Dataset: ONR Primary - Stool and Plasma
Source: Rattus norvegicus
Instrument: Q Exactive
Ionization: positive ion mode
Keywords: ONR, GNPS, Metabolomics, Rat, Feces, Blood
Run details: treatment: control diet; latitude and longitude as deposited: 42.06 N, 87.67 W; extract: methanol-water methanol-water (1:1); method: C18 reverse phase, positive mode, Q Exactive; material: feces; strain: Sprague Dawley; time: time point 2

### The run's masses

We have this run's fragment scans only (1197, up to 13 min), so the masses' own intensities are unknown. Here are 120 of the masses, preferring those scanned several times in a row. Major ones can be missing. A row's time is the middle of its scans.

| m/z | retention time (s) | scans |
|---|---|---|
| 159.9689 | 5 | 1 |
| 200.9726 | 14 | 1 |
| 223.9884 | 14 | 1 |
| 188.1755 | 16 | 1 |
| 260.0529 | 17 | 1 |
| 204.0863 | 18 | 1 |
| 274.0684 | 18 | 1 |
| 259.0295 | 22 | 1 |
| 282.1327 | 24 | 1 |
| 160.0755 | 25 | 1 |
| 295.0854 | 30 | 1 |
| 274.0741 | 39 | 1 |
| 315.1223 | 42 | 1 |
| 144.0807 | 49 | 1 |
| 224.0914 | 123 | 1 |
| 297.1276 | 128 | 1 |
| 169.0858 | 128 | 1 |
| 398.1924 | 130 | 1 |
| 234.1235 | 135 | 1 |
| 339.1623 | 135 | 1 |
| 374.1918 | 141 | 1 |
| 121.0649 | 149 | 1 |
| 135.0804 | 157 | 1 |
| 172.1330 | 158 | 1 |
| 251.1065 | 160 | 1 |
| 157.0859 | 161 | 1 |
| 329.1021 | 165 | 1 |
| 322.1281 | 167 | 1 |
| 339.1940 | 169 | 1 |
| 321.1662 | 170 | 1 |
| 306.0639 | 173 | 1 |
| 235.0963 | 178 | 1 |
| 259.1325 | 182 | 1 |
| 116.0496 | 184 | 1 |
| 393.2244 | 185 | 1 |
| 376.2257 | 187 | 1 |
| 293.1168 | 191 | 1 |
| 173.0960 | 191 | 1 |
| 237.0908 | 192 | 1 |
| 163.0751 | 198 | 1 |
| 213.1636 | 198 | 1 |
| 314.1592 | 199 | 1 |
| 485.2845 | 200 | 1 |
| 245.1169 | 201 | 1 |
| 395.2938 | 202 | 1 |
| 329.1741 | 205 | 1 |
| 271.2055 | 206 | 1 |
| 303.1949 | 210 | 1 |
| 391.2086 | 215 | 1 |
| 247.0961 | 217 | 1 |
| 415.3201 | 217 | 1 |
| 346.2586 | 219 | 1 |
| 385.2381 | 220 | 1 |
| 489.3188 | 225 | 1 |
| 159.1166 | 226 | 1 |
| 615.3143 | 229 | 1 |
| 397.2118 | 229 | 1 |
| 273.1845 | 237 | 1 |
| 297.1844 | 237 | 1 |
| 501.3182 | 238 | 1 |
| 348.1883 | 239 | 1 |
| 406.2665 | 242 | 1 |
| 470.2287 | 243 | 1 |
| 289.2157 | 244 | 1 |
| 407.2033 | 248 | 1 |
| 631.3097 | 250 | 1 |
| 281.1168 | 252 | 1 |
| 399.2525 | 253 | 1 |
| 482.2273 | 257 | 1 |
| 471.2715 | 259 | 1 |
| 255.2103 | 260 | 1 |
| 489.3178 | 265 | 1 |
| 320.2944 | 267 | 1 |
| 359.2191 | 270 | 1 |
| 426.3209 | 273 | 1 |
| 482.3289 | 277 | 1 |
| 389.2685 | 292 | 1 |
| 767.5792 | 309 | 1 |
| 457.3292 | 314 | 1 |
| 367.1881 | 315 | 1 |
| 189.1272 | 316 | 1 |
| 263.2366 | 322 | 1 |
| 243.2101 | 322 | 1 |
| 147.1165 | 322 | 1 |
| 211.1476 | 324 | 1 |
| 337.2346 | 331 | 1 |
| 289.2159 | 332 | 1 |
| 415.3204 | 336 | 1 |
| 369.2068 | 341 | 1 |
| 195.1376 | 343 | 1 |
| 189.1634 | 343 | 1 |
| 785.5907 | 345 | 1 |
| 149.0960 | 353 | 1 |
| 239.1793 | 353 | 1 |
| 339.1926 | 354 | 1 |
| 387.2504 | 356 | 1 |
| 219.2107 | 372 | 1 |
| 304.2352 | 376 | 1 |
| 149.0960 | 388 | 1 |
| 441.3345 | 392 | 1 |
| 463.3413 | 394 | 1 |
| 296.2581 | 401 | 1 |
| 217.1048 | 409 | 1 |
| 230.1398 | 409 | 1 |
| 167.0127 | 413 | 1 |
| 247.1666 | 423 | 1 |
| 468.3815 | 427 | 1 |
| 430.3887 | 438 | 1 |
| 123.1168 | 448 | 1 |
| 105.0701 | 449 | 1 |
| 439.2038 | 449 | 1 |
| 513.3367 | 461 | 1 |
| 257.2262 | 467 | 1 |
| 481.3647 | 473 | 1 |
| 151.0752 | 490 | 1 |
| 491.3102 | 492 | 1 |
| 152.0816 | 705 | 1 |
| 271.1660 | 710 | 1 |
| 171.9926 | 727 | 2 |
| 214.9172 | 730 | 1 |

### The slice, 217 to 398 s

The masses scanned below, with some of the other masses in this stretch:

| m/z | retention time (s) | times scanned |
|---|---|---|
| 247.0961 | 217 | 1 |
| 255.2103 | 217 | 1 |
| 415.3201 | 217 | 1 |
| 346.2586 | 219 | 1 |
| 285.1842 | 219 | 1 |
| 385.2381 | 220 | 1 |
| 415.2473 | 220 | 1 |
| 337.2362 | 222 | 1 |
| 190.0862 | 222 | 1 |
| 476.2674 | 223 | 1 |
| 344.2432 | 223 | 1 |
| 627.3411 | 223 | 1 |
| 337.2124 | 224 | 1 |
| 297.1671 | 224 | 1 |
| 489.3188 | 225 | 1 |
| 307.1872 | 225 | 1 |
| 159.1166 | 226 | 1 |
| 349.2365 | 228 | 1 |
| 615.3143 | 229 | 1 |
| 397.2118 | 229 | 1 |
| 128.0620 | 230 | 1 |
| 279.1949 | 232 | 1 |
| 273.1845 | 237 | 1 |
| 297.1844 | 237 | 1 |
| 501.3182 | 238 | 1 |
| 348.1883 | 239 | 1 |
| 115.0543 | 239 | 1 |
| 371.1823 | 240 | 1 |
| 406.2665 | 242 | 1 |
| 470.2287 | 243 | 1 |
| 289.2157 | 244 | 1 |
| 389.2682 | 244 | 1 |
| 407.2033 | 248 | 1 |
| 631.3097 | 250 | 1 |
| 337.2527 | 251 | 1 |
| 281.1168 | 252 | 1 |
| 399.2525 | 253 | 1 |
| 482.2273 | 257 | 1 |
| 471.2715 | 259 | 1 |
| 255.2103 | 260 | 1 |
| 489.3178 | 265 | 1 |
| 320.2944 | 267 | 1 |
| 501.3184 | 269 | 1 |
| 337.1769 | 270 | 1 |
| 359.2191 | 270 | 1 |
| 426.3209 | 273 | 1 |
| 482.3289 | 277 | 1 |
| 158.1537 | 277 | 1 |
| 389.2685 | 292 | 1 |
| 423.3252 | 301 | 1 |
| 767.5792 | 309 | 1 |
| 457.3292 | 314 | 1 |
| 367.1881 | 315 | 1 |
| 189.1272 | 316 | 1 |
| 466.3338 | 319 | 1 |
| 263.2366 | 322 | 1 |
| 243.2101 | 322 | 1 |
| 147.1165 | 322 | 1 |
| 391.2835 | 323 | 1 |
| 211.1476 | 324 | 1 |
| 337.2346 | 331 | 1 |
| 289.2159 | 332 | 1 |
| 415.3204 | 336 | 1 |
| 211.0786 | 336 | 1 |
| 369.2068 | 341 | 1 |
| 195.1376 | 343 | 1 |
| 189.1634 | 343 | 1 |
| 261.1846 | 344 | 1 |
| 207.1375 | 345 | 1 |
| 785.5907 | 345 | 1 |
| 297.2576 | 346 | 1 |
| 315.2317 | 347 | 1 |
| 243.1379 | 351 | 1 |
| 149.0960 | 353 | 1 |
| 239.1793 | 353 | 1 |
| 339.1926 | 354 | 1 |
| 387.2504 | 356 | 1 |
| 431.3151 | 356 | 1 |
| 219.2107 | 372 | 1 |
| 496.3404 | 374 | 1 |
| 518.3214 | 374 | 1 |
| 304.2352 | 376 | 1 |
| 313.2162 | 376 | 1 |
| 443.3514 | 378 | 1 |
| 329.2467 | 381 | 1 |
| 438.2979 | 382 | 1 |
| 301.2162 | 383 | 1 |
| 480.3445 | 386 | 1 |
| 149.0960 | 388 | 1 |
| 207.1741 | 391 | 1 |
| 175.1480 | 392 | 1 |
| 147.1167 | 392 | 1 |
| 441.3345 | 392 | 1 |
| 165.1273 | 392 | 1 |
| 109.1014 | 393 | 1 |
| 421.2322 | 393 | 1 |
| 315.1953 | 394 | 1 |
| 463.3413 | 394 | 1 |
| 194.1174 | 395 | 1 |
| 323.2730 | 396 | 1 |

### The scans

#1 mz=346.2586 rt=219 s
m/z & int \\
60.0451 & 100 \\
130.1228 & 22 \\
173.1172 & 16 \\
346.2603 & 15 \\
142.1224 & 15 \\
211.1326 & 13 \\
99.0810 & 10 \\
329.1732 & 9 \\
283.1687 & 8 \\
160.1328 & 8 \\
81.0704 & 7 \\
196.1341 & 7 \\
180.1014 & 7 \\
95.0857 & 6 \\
By mass alone: 173.1172 C9H17O3+, 142.1224 C8H16NO+, 130.1228 C7H16NO+, 99.0810 C6H11O+, 81.0704 C6H9+.

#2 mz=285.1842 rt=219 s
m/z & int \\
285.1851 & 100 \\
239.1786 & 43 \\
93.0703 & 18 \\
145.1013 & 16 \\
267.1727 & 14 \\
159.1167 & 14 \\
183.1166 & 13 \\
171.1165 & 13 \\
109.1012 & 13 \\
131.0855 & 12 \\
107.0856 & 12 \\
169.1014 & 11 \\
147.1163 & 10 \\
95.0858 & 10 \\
Mass differences fit CH2O2 to 239.1786. Composition C19H25O2+; not identified further. Estimated probability 1.00.

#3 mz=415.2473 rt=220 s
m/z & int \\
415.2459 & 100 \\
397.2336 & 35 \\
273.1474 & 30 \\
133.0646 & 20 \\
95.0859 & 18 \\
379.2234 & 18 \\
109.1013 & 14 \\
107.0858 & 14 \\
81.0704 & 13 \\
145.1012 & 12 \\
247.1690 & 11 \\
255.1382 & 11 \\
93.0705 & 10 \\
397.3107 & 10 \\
By mass alone: 133.0646 C9H9O+, 109.1013 C8H13+, 107.0858 C8H11+, 95.0859 C7H11+, 81.0704 C6H9+.

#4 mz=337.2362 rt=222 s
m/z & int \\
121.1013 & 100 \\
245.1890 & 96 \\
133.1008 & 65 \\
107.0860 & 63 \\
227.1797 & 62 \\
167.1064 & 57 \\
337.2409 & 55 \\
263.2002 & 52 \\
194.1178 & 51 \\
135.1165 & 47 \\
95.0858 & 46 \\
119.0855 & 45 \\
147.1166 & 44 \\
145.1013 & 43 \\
By mass alone: 135.1165 C10H15+, 133.1008 C10H13+, 121.1013 C9H13+, 107.0860 C8H11+, 95.0858 C7H11+.

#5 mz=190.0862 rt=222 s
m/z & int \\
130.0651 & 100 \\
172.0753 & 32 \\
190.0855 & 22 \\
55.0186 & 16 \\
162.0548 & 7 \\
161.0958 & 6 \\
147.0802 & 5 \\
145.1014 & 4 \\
Mass differences fit H2O to 172.0753, C2H4O2 to 130.0651. [M+H]+ of C11H11NO2; best candidate, uncertain: Indole-3-propionic acid, O=C(O)CCc1c[nH]c2ccccc12. Estimated probability 0.56. Class: Indoles and derivatives.
Chance of each structure for C11H11NO2 [M+H]+: Indole-3-propionic acid, O=C(O)CCc1c[nH]c2ccccc12, p=0.56; none of these, p=0.44

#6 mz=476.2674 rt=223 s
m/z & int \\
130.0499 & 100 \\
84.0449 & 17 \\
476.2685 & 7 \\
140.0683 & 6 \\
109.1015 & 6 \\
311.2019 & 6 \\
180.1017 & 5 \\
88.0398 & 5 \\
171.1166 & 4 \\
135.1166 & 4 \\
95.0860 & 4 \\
By mass alone: 130.0499 C5H8NO3+, 109.1015 C8H13+, 84.0449 C4H6NO+. Tentative formulas, best first: C23H42NO7S+ 0.40.

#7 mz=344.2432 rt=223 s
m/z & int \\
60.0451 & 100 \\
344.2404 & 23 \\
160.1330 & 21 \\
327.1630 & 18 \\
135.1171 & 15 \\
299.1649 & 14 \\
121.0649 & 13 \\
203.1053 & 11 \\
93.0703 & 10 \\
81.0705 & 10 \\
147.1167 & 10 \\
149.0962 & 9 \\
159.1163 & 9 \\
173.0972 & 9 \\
Best ion formula, uncertain: C18H34NO5+. This spectrum alone may not be enough to confirm it. Estimated probability 0.56.

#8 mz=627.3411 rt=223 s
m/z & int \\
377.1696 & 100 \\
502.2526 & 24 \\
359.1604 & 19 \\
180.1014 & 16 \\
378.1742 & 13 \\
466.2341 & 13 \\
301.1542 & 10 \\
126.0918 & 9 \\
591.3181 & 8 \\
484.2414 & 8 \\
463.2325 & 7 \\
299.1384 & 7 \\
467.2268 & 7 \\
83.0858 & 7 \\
Best ion formula, uncertain: C33H47N4O8+.

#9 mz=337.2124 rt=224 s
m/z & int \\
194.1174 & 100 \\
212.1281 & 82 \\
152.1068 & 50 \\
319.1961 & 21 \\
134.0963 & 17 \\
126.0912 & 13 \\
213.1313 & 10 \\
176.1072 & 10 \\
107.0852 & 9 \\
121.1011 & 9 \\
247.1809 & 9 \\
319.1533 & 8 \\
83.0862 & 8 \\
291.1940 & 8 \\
Best ion formula, uncertain: C21H30NaO2+. Another ion of the same compound would help confirm this. Much of the strong signal is not assigned to this ion.

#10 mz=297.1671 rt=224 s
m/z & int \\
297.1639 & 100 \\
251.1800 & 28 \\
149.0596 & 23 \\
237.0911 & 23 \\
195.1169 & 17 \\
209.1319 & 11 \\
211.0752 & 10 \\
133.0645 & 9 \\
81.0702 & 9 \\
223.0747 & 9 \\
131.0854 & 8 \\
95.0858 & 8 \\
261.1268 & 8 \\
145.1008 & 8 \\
By mass alone: 145.1008 C11H13+, 131.0854 C10H11+, 95.0858 C7H11+, 81.0702 C6H9+.

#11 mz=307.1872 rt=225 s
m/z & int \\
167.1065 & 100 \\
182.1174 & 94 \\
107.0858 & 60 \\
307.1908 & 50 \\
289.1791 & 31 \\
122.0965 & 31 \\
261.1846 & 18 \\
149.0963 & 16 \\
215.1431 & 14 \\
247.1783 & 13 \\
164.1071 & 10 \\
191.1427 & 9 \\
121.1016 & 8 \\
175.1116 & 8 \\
Best ion formula, uncertain: C18H27O4+. Estimated probability 0.80.

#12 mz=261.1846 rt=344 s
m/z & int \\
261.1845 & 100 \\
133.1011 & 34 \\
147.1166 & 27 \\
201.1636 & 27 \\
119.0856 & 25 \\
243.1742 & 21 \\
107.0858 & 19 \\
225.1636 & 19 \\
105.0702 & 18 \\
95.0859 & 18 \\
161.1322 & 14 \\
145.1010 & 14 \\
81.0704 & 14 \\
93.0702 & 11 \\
Composition C17H25O2+; not identified further. Estimated probability 1.00.

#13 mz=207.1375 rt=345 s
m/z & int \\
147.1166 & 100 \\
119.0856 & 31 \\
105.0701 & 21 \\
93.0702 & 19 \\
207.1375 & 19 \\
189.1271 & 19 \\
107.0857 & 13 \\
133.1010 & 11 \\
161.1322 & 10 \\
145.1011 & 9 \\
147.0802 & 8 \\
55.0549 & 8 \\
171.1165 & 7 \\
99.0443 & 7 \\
Peaks explained: 147.1166 C11H15+, 119.0856 C9H11+, 105.0701 C8H9+, 93.0702 C7H9+. Composition C13H19O2+; not identified further. Estimated probability 1.00.

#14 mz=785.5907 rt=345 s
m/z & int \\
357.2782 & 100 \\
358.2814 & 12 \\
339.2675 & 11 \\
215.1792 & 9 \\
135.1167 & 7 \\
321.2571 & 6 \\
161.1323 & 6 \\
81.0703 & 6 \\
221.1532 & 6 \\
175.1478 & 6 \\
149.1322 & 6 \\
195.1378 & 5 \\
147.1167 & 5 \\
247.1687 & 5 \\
Composition C48H81O8+; not identified further. Estimated probability 1.00. Class: Steroids and steroid derivatives.

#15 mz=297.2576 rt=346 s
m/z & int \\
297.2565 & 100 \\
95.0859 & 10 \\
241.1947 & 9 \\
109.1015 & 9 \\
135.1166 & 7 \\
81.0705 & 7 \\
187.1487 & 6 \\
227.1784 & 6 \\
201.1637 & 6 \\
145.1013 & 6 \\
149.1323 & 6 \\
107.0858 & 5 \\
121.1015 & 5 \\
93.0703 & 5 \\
Fragment formulas: 241.1947 C18H25+, 109.1015 C8H13+, 95.0859 C7H11+. Composition C22H33+; not identified further. Estimated probability 0.94.

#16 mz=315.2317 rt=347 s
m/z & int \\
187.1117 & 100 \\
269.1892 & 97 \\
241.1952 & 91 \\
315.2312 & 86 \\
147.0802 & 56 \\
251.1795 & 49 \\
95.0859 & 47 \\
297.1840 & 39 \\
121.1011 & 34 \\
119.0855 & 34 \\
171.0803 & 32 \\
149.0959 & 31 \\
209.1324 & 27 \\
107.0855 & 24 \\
Fragment formulas: 241.1952 C18H25+, 187.1117 C13H15O+, 147.0802 C10H11O+. Composition C21H31O2+; not identified further. Estimated probability 0.99.

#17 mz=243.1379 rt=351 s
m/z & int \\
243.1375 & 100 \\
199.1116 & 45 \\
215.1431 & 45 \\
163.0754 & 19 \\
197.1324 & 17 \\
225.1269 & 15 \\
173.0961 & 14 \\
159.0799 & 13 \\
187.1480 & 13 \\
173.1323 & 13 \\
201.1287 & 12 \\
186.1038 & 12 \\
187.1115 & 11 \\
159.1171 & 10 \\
Assigned ions: 215.1431 C15H19O+, 199.1116 C14H15O+. Composition C16H19O2+; not identified further. Estimated probability 1.00.

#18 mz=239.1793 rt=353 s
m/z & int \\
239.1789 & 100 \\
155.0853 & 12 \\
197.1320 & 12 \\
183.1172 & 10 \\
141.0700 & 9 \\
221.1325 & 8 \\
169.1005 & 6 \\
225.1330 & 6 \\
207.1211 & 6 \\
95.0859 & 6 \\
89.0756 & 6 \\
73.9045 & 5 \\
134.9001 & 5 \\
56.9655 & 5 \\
Mass differences fit C3H6 to 197.1320, C4H8 to 183.1172. Best ion formula, uncertain: C18H23+. Estimated probability 0.74.

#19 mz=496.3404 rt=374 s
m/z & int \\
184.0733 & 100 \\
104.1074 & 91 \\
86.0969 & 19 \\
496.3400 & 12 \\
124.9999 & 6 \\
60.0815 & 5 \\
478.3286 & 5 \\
Peaks explained: 184.0733 C5H15NO4P+, 104.1074 C5H14NO+, 86.0969 C5H12N+. Lipid: LPC 16:0 (C24H50NO7P, [M+H]+). The spectrum gives chain length, not branching or attachment site.

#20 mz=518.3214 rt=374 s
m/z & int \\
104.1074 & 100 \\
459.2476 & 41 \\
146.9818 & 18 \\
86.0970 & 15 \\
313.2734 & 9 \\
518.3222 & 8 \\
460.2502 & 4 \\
Appears at about the same time as scan 19, and the two masses fit one molecule, C24H50NO7P, as [M+H]+ there and [M+Na]+ here. LPC 16:0, C24H50NO7P, [M+Na]+ (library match). Branching and the place of the chain on the backbone are not determined.

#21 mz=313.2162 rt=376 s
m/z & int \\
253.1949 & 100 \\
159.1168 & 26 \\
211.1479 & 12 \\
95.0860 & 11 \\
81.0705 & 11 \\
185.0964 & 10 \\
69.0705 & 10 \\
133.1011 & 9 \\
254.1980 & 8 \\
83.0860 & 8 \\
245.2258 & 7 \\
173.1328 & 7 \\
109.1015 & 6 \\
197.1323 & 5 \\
Assigned ions: 253.1949 C19H25+, 211.1479 C16H19+, 159.1168 C12H15+, 95.0860 C7H11+. Composition C21H29O2+; not identified further. Estimated probability 1.00.

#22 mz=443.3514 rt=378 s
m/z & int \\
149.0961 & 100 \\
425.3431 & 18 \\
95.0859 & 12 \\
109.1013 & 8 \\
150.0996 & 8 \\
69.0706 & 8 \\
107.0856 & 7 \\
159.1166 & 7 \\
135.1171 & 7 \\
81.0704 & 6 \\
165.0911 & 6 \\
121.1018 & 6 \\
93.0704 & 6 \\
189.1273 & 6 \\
Assigned product ions: 425.3431 C29H45O2+, 149.0961 C10H13O+, 109.1013 C8H13+, 107.0856 C8H11+, 95.0859 C7H11+, 69.0706 C5H9+. Composition C29H47O3+; not identified further. Estimated probability 0.99. Class: Prenol lipids.

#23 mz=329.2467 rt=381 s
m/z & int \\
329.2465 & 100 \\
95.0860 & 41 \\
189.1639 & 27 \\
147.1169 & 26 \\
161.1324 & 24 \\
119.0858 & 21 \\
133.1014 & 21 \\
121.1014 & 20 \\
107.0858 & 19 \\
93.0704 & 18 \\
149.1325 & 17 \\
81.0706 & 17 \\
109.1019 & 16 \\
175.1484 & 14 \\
Peaks explained: 189.1639 C14H21+, 147.1169 C11H15+, 95.0860 C7H11+. Composition C22H33O2+; not identified further. Estimated probability 1.00.

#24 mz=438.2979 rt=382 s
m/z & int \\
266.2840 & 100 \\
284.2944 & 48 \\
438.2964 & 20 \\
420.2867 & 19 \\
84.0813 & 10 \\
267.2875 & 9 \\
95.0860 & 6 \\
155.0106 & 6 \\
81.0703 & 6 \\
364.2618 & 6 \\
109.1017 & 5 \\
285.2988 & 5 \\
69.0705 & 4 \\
The precursor loses H2O (water) to 420.2867. C21H44NO6P, [M+H]+: LPE O-16:1 or an isomer (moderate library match). Belongs to ether lysophosphatidylethanolamine.

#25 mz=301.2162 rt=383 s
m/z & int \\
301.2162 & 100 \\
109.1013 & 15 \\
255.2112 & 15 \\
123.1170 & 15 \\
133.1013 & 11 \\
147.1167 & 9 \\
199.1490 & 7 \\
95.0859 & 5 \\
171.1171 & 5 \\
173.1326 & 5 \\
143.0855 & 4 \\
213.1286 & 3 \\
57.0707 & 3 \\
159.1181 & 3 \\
Composition C20H29O2+; not identified further. Estimated probability 1.00.

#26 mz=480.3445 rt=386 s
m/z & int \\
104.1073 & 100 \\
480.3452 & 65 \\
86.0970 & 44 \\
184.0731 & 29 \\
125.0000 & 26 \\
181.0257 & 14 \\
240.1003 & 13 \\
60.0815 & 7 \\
Composition C24H51NO6P+; not identified further. Estimated probability 1.00. Class: Glycerophospholipids.

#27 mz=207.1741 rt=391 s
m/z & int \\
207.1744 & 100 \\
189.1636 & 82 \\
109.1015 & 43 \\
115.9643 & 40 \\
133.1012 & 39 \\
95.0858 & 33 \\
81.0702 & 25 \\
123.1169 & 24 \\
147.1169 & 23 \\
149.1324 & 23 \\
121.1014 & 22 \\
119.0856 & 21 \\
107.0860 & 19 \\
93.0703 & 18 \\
Assigned ions: 189.1636 C14H21+, 133.1012 C10H13+, 123.1169 C9H15+, 109.1015 C8H13+, 95.0858 C7H11+, 81.0702 C6H9+. Composition C14H23O+; not identified further. Estimated probability 1.00.

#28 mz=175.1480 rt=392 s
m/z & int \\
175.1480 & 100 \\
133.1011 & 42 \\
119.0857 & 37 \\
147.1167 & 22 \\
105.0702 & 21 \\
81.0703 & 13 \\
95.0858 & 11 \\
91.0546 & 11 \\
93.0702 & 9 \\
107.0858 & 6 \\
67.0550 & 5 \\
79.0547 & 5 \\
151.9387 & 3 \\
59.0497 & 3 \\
Composition C13H19+; not identified further. Estimated probability 1.00.

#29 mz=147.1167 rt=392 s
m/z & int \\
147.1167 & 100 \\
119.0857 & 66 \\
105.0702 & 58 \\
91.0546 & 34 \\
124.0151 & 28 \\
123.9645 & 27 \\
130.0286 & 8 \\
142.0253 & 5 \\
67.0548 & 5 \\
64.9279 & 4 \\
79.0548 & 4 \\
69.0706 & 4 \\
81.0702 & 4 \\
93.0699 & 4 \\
Fragment formulas: 119.0857 C9H11+, 105.0702 C8H9+. Composition C11H15+; not identified further. Estimated probability 1.00.

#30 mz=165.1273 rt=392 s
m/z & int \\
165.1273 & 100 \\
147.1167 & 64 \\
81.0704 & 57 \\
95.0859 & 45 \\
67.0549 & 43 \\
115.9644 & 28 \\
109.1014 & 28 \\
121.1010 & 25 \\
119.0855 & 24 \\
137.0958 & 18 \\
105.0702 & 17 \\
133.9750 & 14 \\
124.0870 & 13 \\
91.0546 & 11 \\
Composition C11H17O+; not identified further. Estimated probability 1.00.

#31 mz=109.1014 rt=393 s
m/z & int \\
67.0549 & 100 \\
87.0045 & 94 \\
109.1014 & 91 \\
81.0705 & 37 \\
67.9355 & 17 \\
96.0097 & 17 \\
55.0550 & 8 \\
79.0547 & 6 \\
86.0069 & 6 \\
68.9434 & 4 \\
Composition C8H13+; not identified further. Estimated probability 1.00.

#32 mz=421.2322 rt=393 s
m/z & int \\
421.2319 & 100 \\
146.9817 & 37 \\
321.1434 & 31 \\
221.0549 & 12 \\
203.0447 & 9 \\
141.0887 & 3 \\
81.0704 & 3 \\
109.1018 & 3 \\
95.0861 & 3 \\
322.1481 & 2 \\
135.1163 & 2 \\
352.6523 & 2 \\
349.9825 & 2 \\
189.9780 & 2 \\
Likely formula C18H39O7P ([M+Na]+, ion C18H39NaO7P+). Estimated probability 0.98.
Chance of each structure for C18H39O7P [M+Na]+: Tri(butoxyethyl)phosphate, CCCCOCCOP(=O)(OCCOCCCC)OCCOCCCC, p=0.17; none of these, p=0.83

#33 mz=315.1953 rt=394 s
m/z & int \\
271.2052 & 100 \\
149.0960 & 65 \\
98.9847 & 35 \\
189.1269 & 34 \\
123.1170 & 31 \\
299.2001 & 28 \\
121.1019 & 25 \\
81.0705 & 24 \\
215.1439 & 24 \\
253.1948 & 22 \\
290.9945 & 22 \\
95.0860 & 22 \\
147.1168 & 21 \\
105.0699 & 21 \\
Composition C20H27O3+; not identified further. Estimated probability 0.99.

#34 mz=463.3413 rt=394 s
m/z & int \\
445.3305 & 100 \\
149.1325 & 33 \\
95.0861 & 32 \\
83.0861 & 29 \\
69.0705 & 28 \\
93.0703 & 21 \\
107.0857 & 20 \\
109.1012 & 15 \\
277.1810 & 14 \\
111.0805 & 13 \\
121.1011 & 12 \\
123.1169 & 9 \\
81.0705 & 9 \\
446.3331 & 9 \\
Assigned product ions: 445.3305 C28H45O4+, 149.1325 C11H17+, 95.0861 C7H11+, 83.0861 C6H11+. Composition C28H47O5+; not identified further. Estimated probability 1.00.

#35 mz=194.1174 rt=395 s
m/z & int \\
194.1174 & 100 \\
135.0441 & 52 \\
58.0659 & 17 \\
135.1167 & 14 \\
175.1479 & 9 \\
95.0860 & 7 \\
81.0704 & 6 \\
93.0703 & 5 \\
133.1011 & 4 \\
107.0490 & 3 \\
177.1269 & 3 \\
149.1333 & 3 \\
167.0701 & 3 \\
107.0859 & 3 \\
Fragment formulas: 135.1167 C10H15+, 135.0441 C8H7O2+, 95.0860 C7H11+, 58.0659 C3H8N+. Composition C11H16NO2+; not identified further. Estimated probability 1.00.

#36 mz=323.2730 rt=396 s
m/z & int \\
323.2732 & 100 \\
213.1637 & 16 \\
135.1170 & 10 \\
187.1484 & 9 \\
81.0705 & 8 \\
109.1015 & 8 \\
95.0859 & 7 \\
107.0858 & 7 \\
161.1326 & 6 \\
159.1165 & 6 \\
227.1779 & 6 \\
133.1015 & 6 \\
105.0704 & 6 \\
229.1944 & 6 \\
Composition C24H35+; not identified further. Estimated probability 0.94.

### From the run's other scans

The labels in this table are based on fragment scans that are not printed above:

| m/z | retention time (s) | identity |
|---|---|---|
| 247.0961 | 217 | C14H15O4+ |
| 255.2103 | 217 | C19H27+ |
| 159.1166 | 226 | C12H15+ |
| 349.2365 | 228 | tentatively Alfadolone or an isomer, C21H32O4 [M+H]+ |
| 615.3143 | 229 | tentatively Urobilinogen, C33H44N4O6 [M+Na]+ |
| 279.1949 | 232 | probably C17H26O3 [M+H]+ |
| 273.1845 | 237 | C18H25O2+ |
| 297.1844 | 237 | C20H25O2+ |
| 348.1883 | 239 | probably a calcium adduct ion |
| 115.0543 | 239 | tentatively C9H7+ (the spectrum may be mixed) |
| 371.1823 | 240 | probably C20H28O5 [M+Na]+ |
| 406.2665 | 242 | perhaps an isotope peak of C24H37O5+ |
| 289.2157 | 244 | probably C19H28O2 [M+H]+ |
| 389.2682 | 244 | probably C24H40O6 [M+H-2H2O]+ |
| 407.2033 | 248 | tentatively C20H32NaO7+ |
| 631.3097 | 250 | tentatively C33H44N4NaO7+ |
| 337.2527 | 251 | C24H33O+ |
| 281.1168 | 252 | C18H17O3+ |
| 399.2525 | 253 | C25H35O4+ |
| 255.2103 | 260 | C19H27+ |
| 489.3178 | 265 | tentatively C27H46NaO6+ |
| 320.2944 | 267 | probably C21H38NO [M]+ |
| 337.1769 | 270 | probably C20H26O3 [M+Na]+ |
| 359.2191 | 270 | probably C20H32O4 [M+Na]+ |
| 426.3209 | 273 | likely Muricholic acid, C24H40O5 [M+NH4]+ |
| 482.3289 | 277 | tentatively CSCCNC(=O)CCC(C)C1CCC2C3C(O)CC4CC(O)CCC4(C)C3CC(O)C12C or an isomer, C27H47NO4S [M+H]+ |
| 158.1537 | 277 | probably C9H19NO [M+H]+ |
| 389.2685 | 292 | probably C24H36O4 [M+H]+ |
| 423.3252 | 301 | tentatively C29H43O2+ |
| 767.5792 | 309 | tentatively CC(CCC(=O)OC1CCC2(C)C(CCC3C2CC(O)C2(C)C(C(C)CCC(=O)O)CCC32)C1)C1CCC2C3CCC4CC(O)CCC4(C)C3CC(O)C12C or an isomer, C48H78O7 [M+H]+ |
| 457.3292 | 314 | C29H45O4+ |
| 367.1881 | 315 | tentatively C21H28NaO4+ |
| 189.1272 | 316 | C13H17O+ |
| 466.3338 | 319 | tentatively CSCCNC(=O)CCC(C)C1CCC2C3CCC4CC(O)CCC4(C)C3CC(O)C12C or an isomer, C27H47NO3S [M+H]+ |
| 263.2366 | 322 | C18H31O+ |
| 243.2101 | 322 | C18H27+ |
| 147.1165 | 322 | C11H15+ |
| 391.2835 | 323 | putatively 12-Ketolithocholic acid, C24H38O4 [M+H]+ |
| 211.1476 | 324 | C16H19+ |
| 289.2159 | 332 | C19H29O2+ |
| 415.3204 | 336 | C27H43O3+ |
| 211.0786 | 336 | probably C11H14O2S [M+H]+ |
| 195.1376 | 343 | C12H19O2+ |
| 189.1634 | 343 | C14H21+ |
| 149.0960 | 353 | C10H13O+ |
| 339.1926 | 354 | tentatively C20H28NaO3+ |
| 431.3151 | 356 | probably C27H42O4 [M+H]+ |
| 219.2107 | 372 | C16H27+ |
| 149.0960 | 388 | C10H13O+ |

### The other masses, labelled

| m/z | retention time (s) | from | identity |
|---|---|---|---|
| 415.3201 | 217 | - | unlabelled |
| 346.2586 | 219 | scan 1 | unlabelled |
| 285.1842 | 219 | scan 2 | C19H25O2+ |
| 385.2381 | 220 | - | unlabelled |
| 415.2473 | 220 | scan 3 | unlabelled |
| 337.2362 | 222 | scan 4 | unlabelled |
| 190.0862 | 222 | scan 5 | tentatively Indole-3-propionic acid, C11H11NO2 [M+H]+ |
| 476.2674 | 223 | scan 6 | unlabelled |
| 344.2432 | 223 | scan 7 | tentatively C18H34NO5+ |
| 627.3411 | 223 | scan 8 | tentatively C33H47N4O8+ |
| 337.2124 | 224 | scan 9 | tentatively C21H30NaO2+ (the spectrum may be mixed) |
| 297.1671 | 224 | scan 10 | unlabelled |
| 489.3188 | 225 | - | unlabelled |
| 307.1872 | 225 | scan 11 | tentatively C18H27O4+ |
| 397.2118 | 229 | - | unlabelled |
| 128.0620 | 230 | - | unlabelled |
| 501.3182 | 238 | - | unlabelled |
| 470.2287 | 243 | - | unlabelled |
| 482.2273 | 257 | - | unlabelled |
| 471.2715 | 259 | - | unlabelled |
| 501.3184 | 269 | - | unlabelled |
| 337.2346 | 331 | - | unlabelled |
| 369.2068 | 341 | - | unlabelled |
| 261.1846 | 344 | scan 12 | C17H25O2+ |
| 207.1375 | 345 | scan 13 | C13H19O2+ |
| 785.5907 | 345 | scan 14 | C48H81O8+ |
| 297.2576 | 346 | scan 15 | C22H33+ |
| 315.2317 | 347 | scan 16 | C21H31O2+ |
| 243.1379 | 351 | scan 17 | C16H19O2+ |
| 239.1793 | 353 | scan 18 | tentatively C18H23+ |
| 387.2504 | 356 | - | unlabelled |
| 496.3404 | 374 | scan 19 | LPC 16:0, C24H50NO7P [M+H]+ |
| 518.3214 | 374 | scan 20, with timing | probably [M+Na]+ of the molecule that gives 496.3404 (LPC 16:0) |
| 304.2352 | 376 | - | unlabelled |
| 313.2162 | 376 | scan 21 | C21H29O2+ |
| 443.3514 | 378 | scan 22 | C29H47O3+ |
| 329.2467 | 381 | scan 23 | C22H33O2+ |
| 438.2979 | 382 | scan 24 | tentatively LPE O-16:1 or an isomer, C21H44NO6P [M+H]+ |
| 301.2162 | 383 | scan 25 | C20H29O2+ |
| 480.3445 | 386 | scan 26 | C24H51NO6P+ |
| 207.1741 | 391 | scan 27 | C14H23O+ |
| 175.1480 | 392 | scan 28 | C13H19+ |
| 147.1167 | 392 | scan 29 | C11H15+ |
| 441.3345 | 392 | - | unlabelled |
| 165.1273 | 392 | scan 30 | C11H17O+ |
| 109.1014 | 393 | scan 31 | C8H13+ |
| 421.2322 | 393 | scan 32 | probably C18H39O7P [M+Na]+ |
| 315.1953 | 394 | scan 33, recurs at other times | C20H27O3+ (perhaps background, or a peak's tail) |
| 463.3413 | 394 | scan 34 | C28H47O5+ |
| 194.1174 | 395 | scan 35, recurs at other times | C11H16NO2+ (perhaps background, or a peak's tail) |
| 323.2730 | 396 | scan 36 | C24H35+ |

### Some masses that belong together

- At 374 s, 2 masses probably come from one molecule, LPC 16:0 (C24H50NO7P): 496.3404 [M+H]+ and 518.3214 [M+Na]+.